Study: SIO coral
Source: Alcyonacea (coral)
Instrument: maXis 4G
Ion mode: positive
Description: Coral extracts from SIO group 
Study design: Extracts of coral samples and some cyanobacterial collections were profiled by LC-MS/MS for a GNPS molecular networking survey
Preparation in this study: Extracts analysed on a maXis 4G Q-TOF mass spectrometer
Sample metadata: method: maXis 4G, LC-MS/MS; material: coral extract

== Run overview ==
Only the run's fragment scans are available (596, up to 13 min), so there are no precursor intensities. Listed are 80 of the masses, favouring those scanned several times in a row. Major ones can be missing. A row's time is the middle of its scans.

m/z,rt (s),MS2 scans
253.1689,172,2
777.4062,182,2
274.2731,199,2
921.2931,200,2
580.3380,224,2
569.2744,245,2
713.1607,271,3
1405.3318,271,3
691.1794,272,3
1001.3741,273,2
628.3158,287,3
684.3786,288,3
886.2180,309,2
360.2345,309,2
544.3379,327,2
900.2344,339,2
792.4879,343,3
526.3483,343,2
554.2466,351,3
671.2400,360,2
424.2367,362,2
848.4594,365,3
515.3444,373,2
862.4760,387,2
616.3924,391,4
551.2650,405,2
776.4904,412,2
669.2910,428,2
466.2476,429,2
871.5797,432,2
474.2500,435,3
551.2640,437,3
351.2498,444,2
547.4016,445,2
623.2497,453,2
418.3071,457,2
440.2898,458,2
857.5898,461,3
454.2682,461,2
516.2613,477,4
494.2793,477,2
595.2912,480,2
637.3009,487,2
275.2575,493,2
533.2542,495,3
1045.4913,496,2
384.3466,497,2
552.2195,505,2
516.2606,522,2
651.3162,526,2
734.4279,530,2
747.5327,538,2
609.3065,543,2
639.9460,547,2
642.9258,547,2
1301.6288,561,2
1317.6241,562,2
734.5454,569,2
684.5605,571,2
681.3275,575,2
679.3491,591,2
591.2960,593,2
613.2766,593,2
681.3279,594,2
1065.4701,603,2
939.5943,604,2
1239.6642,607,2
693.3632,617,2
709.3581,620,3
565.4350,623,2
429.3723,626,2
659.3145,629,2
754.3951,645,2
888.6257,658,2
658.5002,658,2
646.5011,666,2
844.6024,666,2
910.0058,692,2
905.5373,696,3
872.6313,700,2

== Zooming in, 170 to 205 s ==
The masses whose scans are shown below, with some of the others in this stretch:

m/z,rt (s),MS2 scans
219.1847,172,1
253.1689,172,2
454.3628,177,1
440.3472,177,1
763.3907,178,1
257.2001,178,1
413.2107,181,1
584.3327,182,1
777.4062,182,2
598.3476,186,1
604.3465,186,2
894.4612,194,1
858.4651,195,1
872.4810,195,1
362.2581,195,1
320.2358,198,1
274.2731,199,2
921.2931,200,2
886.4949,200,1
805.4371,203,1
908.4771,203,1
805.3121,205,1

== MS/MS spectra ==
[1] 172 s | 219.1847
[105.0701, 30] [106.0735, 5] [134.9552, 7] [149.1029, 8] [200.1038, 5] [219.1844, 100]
Ion C14H23N2+, likely [M+H]+ of C14H22N2; structure open. Estimated probability 0.86. Likely class: Benzene and substituted derivatives.
Fragment ions:
105.0701: C8H9+
219.1844: precursor

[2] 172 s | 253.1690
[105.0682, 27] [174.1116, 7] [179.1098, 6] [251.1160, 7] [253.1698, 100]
Best ion formula, uncertain: C17H21N2+. This scan alone may not settle the call.

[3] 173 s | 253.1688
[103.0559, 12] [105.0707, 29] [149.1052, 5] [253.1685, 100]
Best ion formula, uncertain: C17H21N2+. This scan alone may not settle the call.

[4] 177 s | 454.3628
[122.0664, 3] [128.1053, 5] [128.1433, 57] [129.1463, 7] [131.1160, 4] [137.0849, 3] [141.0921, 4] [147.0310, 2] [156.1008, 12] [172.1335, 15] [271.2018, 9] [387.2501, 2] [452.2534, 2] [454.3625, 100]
Formula candidates: C25H48N3O4+, score 0.12. By mass alone: 172.1335 C9H18NO2+, 128.1433 C8H18N+.

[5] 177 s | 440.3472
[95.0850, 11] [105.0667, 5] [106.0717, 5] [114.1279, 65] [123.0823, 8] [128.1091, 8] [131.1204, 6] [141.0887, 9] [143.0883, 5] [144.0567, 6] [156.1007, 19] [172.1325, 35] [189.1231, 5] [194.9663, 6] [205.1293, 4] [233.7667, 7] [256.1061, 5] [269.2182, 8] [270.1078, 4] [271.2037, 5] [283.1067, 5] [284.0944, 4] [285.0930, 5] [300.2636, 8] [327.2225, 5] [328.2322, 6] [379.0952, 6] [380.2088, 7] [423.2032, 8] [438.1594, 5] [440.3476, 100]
Formula candidates: C24H46N3O4+, score 0.10. By mass alone: 114.1279 C7H16N+, 95.0850 C7H11+.

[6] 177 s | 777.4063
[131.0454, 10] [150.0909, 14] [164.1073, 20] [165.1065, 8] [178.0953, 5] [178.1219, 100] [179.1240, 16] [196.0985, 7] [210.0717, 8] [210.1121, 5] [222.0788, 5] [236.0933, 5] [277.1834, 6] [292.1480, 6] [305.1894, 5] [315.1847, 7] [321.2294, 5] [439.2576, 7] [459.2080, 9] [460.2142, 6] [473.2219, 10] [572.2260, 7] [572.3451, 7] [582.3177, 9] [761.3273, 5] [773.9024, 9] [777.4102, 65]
By mass alone: 164.1073 C10H14NO+, 150.0909 C9H12NO+.

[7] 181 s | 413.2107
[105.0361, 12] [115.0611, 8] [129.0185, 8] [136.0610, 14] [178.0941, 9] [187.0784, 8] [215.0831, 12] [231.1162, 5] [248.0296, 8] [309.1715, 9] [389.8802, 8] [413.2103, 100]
Likely Hexa(methoxymethyl)melamine, COCN(COC)c1nc(N(COC)COC)nc(N(COC)COC)n1 (C15H30N6O6, [M+Na]+). This ion alone may not settle the call. Estimated probability 0.74.
Fragment ions:
178.0941: C7H13N3NaO+
413.2103: precursor

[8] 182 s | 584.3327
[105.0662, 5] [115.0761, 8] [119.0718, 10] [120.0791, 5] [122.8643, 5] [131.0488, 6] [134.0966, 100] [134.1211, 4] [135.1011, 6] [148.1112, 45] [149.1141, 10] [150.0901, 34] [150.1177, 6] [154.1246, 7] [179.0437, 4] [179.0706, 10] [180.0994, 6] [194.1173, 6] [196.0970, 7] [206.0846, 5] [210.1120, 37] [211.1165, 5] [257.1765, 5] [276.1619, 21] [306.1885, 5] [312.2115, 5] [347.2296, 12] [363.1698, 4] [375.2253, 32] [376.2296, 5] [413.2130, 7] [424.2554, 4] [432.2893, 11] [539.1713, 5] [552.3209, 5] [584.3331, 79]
By mass alone: 148.1112 C10H14N+, 134.0966 C9H12N+.

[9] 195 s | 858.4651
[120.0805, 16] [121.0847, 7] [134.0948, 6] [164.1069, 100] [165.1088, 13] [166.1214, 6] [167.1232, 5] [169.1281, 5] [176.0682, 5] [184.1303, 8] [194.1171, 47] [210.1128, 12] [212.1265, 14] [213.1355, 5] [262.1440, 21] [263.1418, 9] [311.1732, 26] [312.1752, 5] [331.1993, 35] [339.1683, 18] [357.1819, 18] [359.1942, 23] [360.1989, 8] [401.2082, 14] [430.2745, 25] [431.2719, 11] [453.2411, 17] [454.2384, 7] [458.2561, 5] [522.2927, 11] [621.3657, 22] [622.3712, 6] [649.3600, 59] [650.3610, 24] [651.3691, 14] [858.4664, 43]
By mass alone: 164.1069 C10H14NO+, 120.0805 C8H10N+. Possible markers: 120.0805 (phenylalanine immonium).

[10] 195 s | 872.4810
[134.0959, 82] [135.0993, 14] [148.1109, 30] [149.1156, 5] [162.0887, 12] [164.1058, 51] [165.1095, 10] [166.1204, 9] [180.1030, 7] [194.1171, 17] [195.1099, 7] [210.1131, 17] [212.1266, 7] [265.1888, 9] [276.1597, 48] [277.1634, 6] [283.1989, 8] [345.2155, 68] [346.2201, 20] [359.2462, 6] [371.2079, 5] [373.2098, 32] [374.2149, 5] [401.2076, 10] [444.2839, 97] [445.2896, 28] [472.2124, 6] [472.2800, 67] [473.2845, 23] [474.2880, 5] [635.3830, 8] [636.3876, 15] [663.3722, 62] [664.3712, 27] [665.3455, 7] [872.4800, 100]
By mass alone: 148.1109 C10H14N+, 134.0959 C9H12N+.

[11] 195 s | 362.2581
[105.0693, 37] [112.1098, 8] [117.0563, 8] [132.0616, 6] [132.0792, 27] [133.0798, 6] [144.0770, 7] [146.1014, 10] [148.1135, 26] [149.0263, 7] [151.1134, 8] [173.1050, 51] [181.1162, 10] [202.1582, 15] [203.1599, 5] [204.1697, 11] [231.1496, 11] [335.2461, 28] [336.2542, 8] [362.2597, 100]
Precursor loses HCN to 335.2461. By mass alone: 105.0693 C8H9+.

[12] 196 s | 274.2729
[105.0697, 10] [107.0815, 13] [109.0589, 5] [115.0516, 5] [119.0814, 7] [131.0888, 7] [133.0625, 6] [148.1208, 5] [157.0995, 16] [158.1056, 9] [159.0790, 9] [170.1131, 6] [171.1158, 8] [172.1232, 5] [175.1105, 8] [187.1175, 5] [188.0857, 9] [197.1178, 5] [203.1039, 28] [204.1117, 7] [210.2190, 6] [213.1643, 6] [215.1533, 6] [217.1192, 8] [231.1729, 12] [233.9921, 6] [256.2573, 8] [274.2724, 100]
Best ion formula, uncertain: C16H36NO2+.

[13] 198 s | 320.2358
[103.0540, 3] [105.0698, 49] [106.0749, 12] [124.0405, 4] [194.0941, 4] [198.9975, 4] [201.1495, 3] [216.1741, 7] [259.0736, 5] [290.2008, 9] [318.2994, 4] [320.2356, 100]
Best ion formula, uncertain: C23H30N+. Estimated probability 0.53.
Fragment ions:
103.0540: C8H7+
105.0698: C8H9+
216.1741: C15H22N+
290.2008: C22H26+•
320.2356: precursor

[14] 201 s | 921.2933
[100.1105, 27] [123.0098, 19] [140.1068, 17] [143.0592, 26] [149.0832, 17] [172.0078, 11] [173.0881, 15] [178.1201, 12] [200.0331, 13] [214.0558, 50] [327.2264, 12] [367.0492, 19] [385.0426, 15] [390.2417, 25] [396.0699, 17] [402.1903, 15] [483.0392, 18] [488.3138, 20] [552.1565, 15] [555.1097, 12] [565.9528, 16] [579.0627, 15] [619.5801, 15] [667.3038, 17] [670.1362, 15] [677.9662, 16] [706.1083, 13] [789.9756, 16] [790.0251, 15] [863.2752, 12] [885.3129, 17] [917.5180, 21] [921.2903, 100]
Precursor loses HCl to 885.3129. By mass alone: 143.0592 C9H7N2+, 140.1068 C8H14NO+.

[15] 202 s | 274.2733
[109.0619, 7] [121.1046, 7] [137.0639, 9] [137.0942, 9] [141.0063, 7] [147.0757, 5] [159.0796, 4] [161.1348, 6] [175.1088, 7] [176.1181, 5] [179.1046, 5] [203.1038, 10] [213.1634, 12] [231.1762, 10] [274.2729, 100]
Ion formula C16H36NO2+; adduct and structure open. This scan alone may not settle the call.

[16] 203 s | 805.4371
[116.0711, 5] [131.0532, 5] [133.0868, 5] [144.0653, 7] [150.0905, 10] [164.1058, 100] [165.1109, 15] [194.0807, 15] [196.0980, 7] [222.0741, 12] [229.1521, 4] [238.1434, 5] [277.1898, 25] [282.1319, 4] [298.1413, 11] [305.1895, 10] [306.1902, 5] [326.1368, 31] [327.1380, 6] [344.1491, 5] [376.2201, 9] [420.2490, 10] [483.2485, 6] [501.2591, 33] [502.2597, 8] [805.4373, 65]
By mass alone: 144.0653 C6H10NO3+, 116.0711 C5H10NO2+.

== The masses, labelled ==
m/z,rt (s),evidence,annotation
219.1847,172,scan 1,probably C14H22N2 [M+H]+
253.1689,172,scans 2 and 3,tentatively C17H21N2+
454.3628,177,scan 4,unknown
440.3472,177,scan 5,unknown
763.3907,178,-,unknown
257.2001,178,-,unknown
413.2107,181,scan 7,"likely Hexa(methoxymethyl)melamine, C15H30N6O6 [M+Na]+, usually a lab contaminant"
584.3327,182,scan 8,unknown
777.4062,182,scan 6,unknown
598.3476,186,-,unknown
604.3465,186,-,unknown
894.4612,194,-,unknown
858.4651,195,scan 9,unknown
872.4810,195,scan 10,unknown
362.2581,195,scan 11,unknown
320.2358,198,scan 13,tentatively C23H30N+
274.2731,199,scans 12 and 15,tentatively C16H36NO2+
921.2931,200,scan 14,unknown
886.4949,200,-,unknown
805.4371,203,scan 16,unknown
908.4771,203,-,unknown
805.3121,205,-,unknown